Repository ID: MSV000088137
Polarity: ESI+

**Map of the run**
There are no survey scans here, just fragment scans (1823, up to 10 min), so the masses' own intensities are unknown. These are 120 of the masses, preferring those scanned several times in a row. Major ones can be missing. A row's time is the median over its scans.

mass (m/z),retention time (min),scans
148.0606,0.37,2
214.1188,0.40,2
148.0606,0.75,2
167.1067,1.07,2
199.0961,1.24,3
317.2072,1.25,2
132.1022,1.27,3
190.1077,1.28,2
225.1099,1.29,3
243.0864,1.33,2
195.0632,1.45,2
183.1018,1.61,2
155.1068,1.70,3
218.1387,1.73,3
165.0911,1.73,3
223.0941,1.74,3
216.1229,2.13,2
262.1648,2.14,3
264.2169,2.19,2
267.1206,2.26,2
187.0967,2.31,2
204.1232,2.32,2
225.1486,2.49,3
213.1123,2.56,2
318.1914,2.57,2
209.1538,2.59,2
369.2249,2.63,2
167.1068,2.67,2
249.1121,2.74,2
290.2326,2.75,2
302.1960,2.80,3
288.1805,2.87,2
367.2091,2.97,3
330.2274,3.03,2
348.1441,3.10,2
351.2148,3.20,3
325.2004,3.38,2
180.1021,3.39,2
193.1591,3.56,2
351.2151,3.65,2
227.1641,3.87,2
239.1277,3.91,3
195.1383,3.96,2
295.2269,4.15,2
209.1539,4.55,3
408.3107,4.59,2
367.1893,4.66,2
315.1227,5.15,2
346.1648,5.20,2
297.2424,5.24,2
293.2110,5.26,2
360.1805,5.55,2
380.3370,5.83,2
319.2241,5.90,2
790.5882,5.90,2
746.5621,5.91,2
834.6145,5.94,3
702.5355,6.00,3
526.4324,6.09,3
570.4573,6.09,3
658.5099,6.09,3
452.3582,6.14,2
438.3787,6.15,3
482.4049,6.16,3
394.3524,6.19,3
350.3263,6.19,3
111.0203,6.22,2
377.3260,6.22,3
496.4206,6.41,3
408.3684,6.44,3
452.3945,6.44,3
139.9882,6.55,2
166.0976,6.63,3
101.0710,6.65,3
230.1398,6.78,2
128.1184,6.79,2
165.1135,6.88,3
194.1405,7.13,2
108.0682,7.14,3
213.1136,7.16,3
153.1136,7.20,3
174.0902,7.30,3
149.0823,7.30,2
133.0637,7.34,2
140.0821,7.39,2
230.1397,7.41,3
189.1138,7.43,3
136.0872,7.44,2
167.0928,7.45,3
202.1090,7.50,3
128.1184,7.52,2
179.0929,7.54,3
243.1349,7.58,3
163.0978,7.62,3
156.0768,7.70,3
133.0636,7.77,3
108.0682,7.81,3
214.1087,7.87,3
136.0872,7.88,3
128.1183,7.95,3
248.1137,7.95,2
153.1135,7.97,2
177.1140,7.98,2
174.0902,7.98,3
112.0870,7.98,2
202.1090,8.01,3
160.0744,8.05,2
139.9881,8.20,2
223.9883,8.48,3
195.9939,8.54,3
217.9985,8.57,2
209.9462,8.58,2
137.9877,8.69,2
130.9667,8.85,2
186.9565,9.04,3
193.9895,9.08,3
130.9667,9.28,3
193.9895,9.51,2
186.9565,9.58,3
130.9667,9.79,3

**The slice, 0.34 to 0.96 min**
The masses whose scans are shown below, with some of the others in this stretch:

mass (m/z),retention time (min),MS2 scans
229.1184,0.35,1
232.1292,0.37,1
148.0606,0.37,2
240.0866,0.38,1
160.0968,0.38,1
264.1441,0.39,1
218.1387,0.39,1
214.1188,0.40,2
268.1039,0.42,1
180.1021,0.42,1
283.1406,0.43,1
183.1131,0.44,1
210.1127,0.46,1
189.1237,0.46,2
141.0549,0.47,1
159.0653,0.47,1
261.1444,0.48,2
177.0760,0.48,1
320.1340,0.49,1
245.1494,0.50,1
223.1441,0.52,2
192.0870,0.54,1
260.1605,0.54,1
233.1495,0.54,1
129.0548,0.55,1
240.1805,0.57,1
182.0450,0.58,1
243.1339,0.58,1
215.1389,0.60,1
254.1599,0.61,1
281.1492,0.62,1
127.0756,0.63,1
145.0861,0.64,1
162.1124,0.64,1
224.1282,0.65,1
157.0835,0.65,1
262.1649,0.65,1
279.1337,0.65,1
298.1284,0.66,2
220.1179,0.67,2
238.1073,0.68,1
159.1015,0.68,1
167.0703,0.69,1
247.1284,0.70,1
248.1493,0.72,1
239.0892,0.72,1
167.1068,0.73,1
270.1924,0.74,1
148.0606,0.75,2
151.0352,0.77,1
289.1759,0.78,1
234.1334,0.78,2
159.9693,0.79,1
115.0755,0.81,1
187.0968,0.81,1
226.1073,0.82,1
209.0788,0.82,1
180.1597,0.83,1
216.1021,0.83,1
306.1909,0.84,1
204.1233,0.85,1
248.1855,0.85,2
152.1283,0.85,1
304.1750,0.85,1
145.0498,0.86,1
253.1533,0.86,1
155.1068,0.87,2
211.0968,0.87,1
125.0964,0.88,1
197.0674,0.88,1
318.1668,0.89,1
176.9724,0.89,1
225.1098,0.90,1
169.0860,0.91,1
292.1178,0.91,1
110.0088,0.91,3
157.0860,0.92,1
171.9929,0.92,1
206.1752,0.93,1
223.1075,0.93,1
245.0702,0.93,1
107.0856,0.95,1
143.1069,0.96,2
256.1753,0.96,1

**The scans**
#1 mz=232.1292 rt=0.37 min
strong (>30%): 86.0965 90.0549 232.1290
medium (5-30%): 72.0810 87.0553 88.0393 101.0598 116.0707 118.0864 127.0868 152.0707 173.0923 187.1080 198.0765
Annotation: C9H18N3O4+; most likely C9H17N3O4 as [M+H]+. No structure assigned. (p = 0.97).
Peak assignments: 72.0810 C4H10N+; 86.0965 C5H12N+; 87.0553 C3H7N2O+; 88.0393 C3H6NO2+; 90.0549 C3H8NO2+; 101.0598 C5H9O2+; 116.0707 C5H10NO2+; 118.0864 C5H12NO2+; 127.0868 C6H11N2O+; 152.0707 C8H10NO2+; 173.0923 C7H13N2O3+ (C2H5NO lost); 187.1080 C8H15N2O3+ (CH3NO lost); 232.1290 precursor

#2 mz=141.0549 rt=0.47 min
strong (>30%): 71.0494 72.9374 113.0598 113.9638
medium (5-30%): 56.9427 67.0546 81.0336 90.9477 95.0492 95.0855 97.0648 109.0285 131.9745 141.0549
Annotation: The ion is C7H9O3+. Some main peaks are unassigned, so the spectrum may be mixed.

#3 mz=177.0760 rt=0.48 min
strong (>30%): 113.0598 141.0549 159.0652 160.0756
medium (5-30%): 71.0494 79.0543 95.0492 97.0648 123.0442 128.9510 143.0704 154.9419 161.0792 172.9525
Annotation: C7H13O5+; most likely C7H12O5 as [M+H]+. No structure assigned. (p = 0.84).
Peak assignments: 71.0494 C4H7O+; 79.0543 C6H7+; 95.0492 C6H7O+; 97.0648 C6H9O+ (CH4O4 lost); 113.0598 C6H9O2+ (CH2O2 + H2O lost); 123.0442 C7H7O2+ (3 H2O lost); 141.0549 C7H9O3+ (2 H2O lost); 159.0652 C7H11O4+ (H2O lost)

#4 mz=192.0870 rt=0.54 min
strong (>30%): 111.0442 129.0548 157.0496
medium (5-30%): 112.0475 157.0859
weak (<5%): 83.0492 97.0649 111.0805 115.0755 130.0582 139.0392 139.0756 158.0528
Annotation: C7H14NO5+; most likely C7H10O5 as [M+NH4]+. No structure assigned. (p = 0.99).
Peak assignments: 111.0442 C6H7O2+; 129.0548 C6H9O3+ (CH5NO2 lost); 157.0496 C7H9O4+ (H2O + NH3 lost)
Candidates for C7H10O5 [M+NH4]+, with the chance of each: 4-oxoheptanedioic acid, O=C(O)CCC(=O)CCC(=O)O, p=34%; 2-Oxoheptanedioic acid, O=C(O)CCCCC(=O)C(=O)O, p=5%; other, p=61%

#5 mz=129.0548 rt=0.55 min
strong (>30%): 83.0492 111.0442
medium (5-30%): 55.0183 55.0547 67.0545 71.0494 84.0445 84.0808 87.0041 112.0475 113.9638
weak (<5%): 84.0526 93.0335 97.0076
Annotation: The ion is C6H9O3+. This ion alone may not settle the call. (p = 0.95).
Peak assignments: 55.0183 C3H3O+ (C3H6O2 lost); 55.0547 C4H7+ (C2H2O3 lost); 67.0545 C5H7+ (CH2O3 lost); 71.0494 C4H7O+ (C2H2O2 lost); 83.0492 C5H7O+ (CH2O2 lost); 111.0442 C6H7O2+ (H2O lost)

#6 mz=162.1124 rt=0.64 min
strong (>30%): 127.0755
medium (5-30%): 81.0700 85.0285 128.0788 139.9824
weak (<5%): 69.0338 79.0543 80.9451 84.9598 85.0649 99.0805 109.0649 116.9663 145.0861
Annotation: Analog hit: gamma-Octanolactone | CCCCC1CCC(=O)O1 | [M+NH4]+ | delta +1.9793 | +O -CH2. Ion C7H16NO3+, neutral C7H12O3. The scaffold is a hypothesis.
Peak assignments: 69.0338 C4H5O+; 79.0543 C6H7+; 81.0700 C6H9+; 85.0285 C4H5O2+; 85.0649 C5H9O+ (C2H7NO2 lost); 99.0805 C6H11O+ (CH5NO2 lost); 109.0649 C7H9O+ (2 H2O + NH3 lost); 127.0755 C7H11O2+ (H2O + NH3 lost); 145.0861 C7H13O3+ (NH3 lost)

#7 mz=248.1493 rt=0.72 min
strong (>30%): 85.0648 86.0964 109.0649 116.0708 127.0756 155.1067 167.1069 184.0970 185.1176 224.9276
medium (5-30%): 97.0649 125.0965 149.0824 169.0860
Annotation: Best ion formula, uncertain: C11H22NO5+. (p = 0.81).
Peak assignments: 85.0648 C5H9O+; 97.0649 C6H9O+; 109.0649 C7H9O+; 125.0965 C8H13O+; 127.0756 C7H11O2+; 155.1067 C9H15O2+ (C2H7NO3 lost); 167.1069 C10H15O2+; 169.0860 C9H13O3+; 184.0970 C9H14NO3+; 185.1176 C10H17O3+ (CH5NO2 lost)

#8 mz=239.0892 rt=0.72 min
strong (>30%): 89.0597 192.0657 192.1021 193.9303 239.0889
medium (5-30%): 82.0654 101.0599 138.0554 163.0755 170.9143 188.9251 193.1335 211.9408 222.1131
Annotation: Small ions: 101.0599 C5H9O2+, 89.0597 C4H9O2+, 82.0654 C5H8N+. Formula: undetermined. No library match.

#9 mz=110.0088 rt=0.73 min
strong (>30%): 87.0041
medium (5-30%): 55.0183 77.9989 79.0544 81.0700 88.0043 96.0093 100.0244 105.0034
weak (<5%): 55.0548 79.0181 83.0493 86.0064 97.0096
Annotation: Likely magnesium adduct ion: MgC3H4NO2+. (p = 0.94)

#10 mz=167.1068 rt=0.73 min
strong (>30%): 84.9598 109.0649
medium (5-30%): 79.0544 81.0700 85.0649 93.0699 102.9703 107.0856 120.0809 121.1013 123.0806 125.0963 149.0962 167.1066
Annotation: Losses from the precursor: H2O to 149.0962, C2H4O2 to 107.0856. Small ions: 149.0962 C10H13O+, 125.0963 C8H13O+, 123.0806 C8H11O+, 121.1013 C9H13+, 120.0809 C8H10N+, 109.0649 C7H9O+, 107.0856 C8H11+, 93.0699 C7H9+, 85.0649 C5H9O+, 81.0700 C6H9+, 79.0544 C6H7+. Formula: undetermined. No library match.

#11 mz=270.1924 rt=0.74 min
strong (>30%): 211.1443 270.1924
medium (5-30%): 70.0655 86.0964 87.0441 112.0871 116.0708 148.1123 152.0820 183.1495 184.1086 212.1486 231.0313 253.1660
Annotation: C12H24N5O2+; most likely C12H23N5O2 as [M+H]+. No structure assigned. (p = 0.75). Likely class: Carboxylic acids and derivatives.
Peak assignments: 70.0655 C4H8N+; 86.0964 C5H12N+; 87.0441 C4H7O2+; 112.0871 C5H10N3+; 116.0708 C5H10NO2+; 148.1123 C10H14N+; 152.0820 C7H10N3O+; 183.1495 C10H19N2O+ (C2H5N3O lost); 184.1086 C8H14N3O2+ (C4H10N2 lost); 211.1443 C11H19N2O2+ (CH5N3 lost); 253.1660 C12H21N4O2+ (NH3 lost); 270.1924 precursor
Candidates for C12H23N5O2 [M+H]+, with the chance of each: cyclo(L-Leu-Arg), CC(C)CC1NC(=O)C(CCCNC(=N)N)NC1=O, p=38%; CCC(C)C1NC(=O)C(CCCNC(=N)N)NC1=O (in silico), p=4%; other, p=58%

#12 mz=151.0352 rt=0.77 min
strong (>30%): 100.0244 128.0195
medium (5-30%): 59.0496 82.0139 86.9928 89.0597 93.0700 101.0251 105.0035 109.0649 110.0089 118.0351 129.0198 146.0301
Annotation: Likely magnesium adduct ion: MgC5H7N2O2+. (p = 0.79)

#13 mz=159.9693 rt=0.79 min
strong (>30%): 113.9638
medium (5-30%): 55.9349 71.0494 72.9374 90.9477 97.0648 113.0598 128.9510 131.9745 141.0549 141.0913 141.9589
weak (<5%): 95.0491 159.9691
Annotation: Reads as inorganic or metal-containing ion. (p = 0.80)

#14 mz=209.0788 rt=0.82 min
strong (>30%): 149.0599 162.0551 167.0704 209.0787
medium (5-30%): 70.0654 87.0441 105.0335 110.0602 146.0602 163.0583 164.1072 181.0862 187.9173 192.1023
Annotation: Small ions: 167.0704 C9H11O3+, 87.0441 C4H7O2+, 70.0654 C4H8N+. Formula: undetermined. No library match.

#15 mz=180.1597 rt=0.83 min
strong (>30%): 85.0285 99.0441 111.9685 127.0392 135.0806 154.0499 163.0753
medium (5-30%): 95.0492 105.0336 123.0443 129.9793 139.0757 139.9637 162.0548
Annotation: Reads as inorganic or metal-containing ion. A better scan would help confirm this. (p = 0.78)

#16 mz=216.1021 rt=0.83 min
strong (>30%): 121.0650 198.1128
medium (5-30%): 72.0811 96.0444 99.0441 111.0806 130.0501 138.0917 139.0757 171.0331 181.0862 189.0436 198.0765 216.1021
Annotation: Best ion formula, uncertain: C13H14NO2+. (p = 0.57).
Peak assignments: 96.0444 C5H6NO+; 99.0441 C5H7O2+; 111.0806 C7H11O+; 121.0650 C8H9O+ (C5H5NO lost); 139.0757 C8H11O2+ (C5H3N lost); 216.1021 precursor

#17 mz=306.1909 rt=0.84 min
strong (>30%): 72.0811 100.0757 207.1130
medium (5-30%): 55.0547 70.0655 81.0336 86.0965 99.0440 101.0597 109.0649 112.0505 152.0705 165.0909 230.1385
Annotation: Best ion formula, uncertain: C14H28NO6+. (p = 0.68).
Peak assignments: 55.0547 C4H7+; 70.0655 C4H8N+; 72.0811 C4H10N+; 81.0336 C5H5O+; 86.0965 C5H12N+; 99.0440 C5H7O2+; 100.0757 C5H10NO+; 101.0597 C5H9O2+; 109.0649 C7H9O+; 152.0705 C8H10NO2+; 165.0909 C10H13O2+; 230.1385 C11H20NO4+ (C3H8O2 lost)
Candidates for C14H27NO6 [M+H]+, with the chance of each: amiprilose, CN(C)CCCOC1C(C(O)CO)OC2OC(C)(C)OC21, p=16%; other, p=84%

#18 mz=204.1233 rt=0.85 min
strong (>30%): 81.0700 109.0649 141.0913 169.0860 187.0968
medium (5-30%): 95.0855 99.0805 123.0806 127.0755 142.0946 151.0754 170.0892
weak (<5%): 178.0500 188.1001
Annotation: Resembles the [M+NH4]+ spectrum of gamma-Octanolactone (CCCCC1CCC(=O)O1, m/z 160.1332); the precursor differs by +CO2. So [M+NH4]+ of C9H14O4. The formula is firmer than the structure.
Peak assignments: 81.0700 C6H9+; 127.0755 C7H11O2+ (C2H7NO2 lost); 141.0913 C8H13O2+ (CH5NO2 lost); 151.0754 C9H11O2+ (2 H2O + NH3 lost); 169.0860 C9H13O3+ (H2O + NH3 lost); 187.0968 C9H15O4+ (NH3 lost)

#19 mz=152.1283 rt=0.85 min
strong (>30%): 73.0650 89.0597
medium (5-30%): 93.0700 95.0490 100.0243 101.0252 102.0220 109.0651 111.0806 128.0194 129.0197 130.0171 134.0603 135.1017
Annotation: Tentatively 2-(2-Ethoxyethoxy)ethanol, CCOCCOCCO (C6H14O3, [M+NH4]+). (p = 0.69). Likely class: Organooxygen compounds.
Peak assignments: 73.0650 C4H9O+; 89.0597 C4H9O2+; 135.1017 C6H15O3+ (NH3 lost)
Candidates for C6H14O3 [M+NH4]+, with the chance of each: 2-(2-Ethoxyethoxy)ethanol, CCOCCOCCO, p=69%; other, p=31%

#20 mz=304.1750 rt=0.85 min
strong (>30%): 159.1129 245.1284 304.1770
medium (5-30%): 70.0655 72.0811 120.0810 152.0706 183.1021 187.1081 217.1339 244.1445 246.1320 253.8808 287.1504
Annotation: C15H22N5O2+; most likely C15H21N5O2 as [M+H]+. No structure assigned. (p = 0.70).
Peak assignments: 70.0655 C4H8N+; 72.0811 C4H10N+; 120.0810 C8H10N+; 152.0706 C8H10NO2+; 159.1129 C7H15N2O2+; 217.1339 C13H17N2O+ (C2H5N3O lost); 244.1445 C14H18N3O+ (CH4N2O lost); 245.1284 C14H17N2O2+ (CH5N3 lost); 287.1504 C15H19N4O2+ (NH3 lost); 304.1770 precursor
Candidates for C15H21N5O2 [M+H]+, with the chance of each: N=C(N)NCCCC1NC(=O)C(Cc2ccccc2)NC1=O, p=15%; other, p=85%

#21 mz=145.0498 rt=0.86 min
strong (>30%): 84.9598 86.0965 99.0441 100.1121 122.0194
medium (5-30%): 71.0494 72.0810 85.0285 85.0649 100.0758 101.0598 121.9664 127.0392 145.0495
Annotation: Losses from the precursor: CO2 to 101.0598, CH2O2 to 99.0441, C2H4O2 to 85.0285, C2H2O3 to 71.0494. Small ions: 127.0392 C6H7O3+, 101.0598 C5H9O2+, 99.0441 C5H7O2+, 85.0649 C5H9O+, 85.0285 C4H5O2+, 71.0494 C4H7O+. Formula: undetermined. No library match.

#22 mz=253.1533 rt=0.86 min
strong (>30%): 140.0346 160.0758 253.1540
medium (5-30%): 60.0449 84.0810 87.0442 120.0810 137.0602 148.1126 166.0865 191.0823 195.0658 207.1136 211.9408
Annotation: Small ions: 166.0865 C9H12NO2+, 148.1126 C10H14N+, 140.0346 C6H6NO3+, 137.0602 C8H9O2+, 120.0810 C8H10N+, 87.0442 C4H7O2+, 84.0810 C5H10N+. Formula: undetermined. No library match.

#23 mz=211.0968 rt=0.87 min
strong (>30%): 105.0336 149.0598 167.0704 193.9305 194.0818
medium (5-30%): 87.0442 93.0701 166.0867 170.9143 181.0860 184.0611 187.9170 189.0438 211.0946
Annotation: C11H15O4+; most likely C11H14O4 as [M+H]+. No structure assigned. (p = 0.75).
Peak assignments: 87.0442 C4H7O2+; 93.0701 C7H9+; 105.0336 C7H5O+; 149.0598 C9H9O2+ (C2H6O2 lost); 167.0704 C9H11O3+ (C2H4O lost); 181.0860 C10H13O3+ (CH2O lost); 211.0946 precursor

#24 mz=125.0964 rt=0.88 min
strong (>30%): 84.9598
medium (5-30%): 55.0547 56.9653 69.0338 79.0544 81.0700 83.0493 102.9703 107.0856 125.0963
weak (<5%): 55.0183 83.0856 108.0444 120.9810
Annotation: C8H13O+; most likely C8H12O as [M+H]+. No structure assigned. Some main peaks are unassigned, so the spectrum may be mixed.

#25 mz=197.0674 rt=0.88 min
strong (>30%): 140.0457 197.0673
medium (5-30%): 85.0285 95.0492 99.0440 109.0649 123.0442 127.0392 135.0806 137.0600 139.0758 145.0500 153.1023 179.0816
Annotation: Small ions: 145.0500 C6H9O4+, 140.0457 C5H6N3O2+, 139.0758 C8H11O2+, 137.0600 C8H9O2+, 127.0392 C6H7O3+, 123.0442 C7H7O2+, 95.0492 C6H7O+. Formula candidates: C7H9N4O3+ 0.10. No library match.

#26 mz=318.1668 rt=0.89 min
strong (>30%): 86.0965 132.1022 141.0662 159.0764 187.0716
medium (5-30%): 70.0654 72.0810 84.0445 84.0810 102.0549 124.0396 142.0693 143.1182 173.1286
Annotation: Tentatively Gly-Glu-Leu, CC(C)CC(NC(=O)C(CCC(=O)O)NC(=O)CN)C(=O)O or a related isomer (C13H23N3O6, [M+H]+). (p = 0.51). Likely class: Carboxylic acids and derivatives.
Peak assignments: 70.0654 C4H8N+; 72.0810 C4H10N+; 84.0445 C4H6NO+; 84.0810 C5H10N+; 86.0965 C5H12N+; 102.0549 C4H8NO2+; 124.0396 C6H6NO2+; 132.1022 C6H14NO2+; 141.0662 C6H9N2O2+; 143.1182 C7H15N2O+; 159.0764 C6H11N2O3+; 173.1286 C8H17N2O2+; 187.0716 C7H11N2O4+
Candidates for C13H23N3O6 [M+H]+, with the chance of each: Gly-Glu-Leu, CC(C)CC(NC(=O)C(CCC(=O)O)NC(=O)CN)C(=O)O, p=33%; Gly-Glu-Ile, CCC(C)C(NC(=O)C(CCC(=O)O)NC(=O)CN)C(=O)O, p=9%; other, p=58%

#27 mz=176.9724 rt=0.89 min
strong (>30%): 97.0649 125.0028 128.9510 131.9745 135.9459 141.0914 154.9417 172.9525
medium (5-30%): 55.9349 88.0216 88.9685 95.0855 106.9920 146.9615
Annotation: Reads as inorganic or metal-containing ion. (p = 0.80)

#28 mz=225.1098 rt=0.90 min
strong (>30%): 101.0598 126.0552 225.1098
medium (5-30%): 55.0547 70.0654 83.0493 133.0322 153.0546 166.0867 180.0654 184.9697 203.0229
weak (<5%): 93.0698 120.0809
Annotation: Best ion formula, uncertain: C10H18NaO4+. A better scan would help confirm this.

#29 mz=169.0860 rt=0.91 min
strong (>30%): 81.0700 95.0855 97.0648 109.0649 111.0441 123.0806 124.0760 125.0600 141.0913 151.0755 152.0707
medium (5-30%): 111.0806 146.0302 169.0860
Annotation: C9H13O3+; most likely C9H12O3 as [M+H]+. No structure assigned. (p = 0.87).
Peak assignments: 81.0700 C6H9+ (C3H4O3 lost); 95.0855 C7H11+ (C2H2O3 lost); 97.0648 C6H9O+ (C3H4O2 lost); 109.0649 C7H9O+ (C2H4O2 lost); 111.0441 C6H7O2+ (C3H6O lost); 111.0806 C7H11O+ (C2H2O2 lost); 123.0806 C8H11O+ (CH2O2 lost); 125.0600 C7H9O2+ (C2H4O lost); 141.0913 C8H13O2+ (CO lost); 151.0755 C9H11O2+ (H2O lost); 169.0860 precursor

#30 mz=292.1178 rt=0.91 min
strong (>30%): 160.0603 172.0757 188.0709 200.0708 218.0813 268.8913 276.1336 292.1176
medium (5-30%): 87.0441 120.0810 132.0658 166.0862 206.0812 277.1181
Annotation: Best ion formula, uncertain: C15H18NO5+. (p = 0.88).
Peak assignments: 87.0441 C4H7O2+; 120.0810 C8H10N+; 132.0658 C5H10NO3+; 160.0603 C6H10NO4+; 166.0862 C9H12NO2+; 172.0757 C11H10NO+; 188.0709 C11H10NO2+; 200.0708 C12H10NO2+ (C3H8O3 lost); 206.0812 C11H12NO3+ (C4H6O2 lost); 218.0813 C12H12NO3+ (C3H6O2 lost); 292.1176 precursor
Candidates for C15H17NO5 [M+H]+, with the chance of each: COC(=O)C1=C(C)NC(C)=C(C(=O)OC)C1c1ccco1, p=15%; CCOC(=O)C(O)C(O)c1ccc2[nH]c(C)cc(=O)c2c1, p=6%; other, p=79%

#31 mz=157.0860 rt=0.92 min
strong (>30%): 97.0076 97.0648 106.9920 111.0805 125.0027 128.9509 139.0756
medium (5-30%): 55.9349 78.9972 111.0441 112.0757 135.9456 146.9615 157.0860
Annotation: C8H13O3+; most likely C8H12O3 as [M+H]+. No structure assigned. Some main peaks are unassigned, so the spectrum may be mixed.

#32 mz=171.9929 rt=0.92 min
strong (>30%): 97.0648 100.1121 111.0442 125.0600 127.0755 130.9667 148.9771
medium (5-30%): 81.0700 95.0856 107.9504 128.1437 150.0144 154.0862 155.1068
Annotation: Likely iron adduct ion: FeC4H8N2O2+. A better scan would help confirm this. (p = 0.85)

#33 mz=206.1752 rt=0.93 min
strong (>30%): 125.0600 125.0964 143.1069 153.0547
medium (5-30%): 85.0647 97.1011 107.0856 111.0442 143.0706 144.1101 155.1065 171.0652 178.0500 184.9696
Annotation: C10H24NO3+; most likely C10H20O3 as [M+NH4]+. No structure assigned. (p = 0.82).
Peak assignments: 85.0647 C5H9O+; 97.1011 C7H13+; 107.0856 C8H11+; 125.0964 C8H13O+; 143.1069 C8H15O2+

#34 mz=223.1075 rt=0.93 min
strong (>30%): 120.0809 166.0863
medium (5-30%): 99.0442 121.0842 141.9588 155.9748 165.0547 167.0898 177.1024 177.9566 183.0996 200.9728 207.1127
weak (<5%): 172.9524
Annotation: [M+H]+ of C11H14N2O3; probably Glycyl-phenylalanine, NCC(=O)NC(Cc1ccccc1)C(=O)O or a near isomer. (p = 0.87). Likely class: Carboxylic acids and derivatives.
Peak assignments: 99.0442 C5H7O2+; 120.0809 C8H10N+; 165.0547 C9H9O3+ (C2H6N2 lost); 166.0863 C9H12NO2+ (C2H3NO lost); 177.1024 C10H13N2O+ (CH2O2 lost)

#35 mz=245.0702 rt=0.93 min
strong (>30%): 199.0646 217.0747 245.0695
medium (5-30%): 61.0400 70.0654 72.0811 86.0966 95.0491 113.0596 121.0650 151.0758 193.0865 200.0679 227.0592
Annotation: C8H13N4O3S+; most likely C8H12N4O3S as [M+H]+. No structure assigned. (p = 0.71).
Peak assignments: 70.0654 C4H8N+; 72.0811 C4H10N+; 86.0966 C5H12N+; 95.0491 C6H7O+; 113.0596 C6H9O2+; 199.0646 C7H11N4OS+ (CH2O2 lost); 217.0747 C7H13N4O2S+ (CO lost); 227.0592 C8H11N4O2S+ (H2O lost); 245.0695 precursor
Candidates for C8H12N4O3S [M+H]+, with the chance of each: CSc1nnc(C(C)(C)C(=O)O)c(=O)n1N (in silico), p=11%; other, p=89%

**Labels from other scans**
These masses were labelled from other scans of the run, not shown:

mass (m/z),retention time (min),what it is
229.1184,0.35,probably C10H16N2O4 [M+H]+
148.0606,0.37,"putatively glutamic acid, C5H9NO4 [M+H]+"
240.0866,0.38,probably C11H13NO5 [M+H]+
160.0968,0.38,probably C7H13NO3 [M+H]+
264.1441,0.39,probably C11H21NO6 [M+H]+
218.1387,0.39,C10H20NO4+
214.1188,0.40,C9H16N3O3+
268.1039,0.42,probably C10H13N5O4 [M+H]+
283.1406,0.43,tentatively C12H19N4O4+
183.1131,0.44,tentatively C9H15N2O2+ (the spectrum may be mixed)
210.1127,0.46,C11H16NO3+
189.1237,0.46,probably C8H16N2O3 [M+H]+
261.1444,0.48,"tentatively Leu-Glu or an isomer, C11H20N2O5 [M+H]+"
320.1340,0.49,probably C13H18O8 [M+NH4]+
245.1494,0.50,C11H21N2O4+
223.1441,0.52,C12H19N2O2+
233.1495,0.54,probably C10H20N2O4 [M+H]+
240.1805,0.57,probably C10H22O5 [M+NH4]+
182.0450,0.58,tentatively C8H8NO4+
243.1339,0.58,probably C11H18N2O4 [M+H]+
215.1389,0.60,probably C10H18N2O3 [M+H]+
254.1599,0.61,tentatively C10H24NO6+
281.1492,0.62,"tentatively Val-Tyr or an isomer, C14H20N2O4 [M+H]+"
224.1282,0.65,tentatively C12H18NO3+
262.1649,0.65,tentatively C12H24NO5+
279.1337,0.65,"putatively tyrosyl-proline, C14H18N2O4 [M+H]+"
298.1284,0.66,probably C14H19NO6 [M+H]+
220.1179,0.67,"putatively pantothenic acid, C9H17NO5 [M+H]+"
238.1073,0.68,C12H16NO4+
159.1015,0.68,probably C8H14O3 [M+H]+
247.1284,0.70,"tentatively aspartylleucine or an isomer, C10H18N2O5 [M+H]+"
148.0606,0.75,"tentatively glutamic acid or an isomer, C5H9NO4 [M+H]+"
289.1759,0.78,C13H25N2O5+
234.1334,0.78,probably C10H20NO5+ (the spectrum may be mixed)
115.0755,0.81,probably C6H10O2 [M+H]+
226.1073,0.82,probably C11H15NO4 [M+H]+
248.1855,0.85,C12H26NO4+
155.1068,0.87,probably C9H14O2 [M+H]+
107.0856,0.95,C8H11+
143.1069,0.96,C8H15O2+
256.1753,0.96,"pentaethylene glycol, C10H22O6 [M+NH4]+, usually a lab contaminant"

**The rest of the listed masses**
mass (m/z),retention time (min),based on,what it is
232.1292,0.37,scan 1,probably C9H17N3O4 [M+H]+
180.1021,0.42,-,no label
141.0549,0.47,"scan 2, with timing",probably [M+H-2H2O]+ of the molecule that gives 177.0760 (C7H12O5)
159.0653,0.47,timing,probably [M+H-H2O]+ of the molecule that gives 177.0760 (C7H12O5)
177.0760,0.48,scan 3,probably C7H12O5 [M+H]+
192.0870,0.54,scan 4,probably C7H10O5 [M+NH4]+
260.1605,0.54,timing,probably [M+NH4]+ of the molecule that gives 243.1339 (C11H18N2O4)
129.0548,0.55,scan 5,probably C6H9O3+
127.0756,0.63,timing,probably [M+H-H2O]+ of the molecule that gives 162.1124 (C7H12O3)
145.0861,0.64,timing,probably [M+H]+ of the molecule that gives 162.1124 (C7H12O3)
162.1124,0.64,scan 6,probably C7H12O3 [M+NH4]+
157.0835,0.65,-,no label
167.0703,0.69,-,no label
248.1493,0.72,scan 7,tentatively C11H22NO5+
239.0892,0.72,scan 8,no label
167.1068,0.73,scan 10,no label
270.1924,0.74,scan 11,probably C12H23N5O2 [M+H]+
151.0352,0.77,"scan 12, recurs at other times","probably a magnesium adduct ion (perhaps background, or a peak's tail)"
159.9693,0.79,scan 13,probably an inorganic or metal-containing ion
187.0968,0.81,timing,probably [M+H]+ of the molecule that gives 204.1233 (C9H14O4)
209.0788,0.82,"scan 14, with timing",probably [M+Na]+ of the molecule that gives 204.1233 (C9H14O4)
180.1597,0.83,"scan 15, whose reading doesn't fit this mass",no label
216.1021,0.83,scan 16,tentatively C13H14NO2+
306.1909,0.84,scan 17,tentatively C14H28NO6+
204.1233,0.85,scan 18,probably C9H14O4 [M+NH4]+
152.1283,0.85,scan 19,"tentatively 2-(2-Ethoxyethoxy)ethanol, C6H14O3 [M+NH4]+, usually a lab contaminant"
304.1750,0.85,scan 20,probably C15H21N5O2 [M+H]+
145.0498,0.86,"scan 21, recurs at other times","no label (perhaps background, or a peak's tail)"
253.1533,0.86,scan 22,no label
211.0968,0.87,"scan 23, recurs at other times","probably C11H14O4 [M+H]+ (perhaps background, or a peak's tail)"
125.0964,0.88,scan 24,probably C8H12O [M+H]+ (the spectrum may be mixed)
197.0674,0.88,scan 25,no label
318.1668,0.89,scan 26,"tentatively Gly-Glu-Leu or an isomer, C13H23N3O6 [M+H]+"
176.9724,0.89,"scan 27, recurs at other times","probably an inorganic or metal-containing ion (perhaps background, or a peak's tail)"
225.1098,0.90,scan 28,tentatively C10H18NaO4+
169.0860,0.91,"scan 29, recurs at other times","probably C9H12O3 [M+H]+ (perhaps background, or a peak's tail)"
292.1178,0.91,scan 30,tentatively C15H18NO5+
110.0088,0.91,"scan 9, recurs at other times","probably a magnesium adduct ion (perhaps background, or a peak's tail)"
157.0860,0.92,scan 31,probably C8H12O3 [M+H]+ (the spectrum may be mixed)
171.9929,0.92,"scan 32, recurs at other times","probably an iron adduct ion (perhaps background, or a peak's tail)"
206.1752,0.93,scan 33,probably C10H20O3 [M+NH4]+
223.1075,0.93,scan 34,"likely Glycyl-phenylalanine or an isomer, C11H14N2O3 [M+H]+"
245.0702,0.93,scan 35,probably C8H12N4O3S [M+H]+

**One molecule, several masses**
- At 0.48 min, 3 masses probably come from one molecule, C7H12O5: 177.0760 [M+H]+, 159.0653 [M+H-H2O]+ and 141.0549 [M+H-2H2O]+.
- At 0.58 min, 2 masses probably come from one molecule, C11H18N2O4: 243.1339 [M+H]+ and 260.1605 [M+NH4]+.
- At 0.64 min, 3 masses probably come from one molecule, C7H12O3: 162.1124 [M+NH4]+, 145.0861 [M+H]+ and 127.0756 [M+H-H2O]+.
- At 0.85 min, 3 masses probably come from one molecule, C9H14O4: 204.1233 [M+NH4]+, 187.0968 [M+H]+ and 209.0788 [M+Na]+.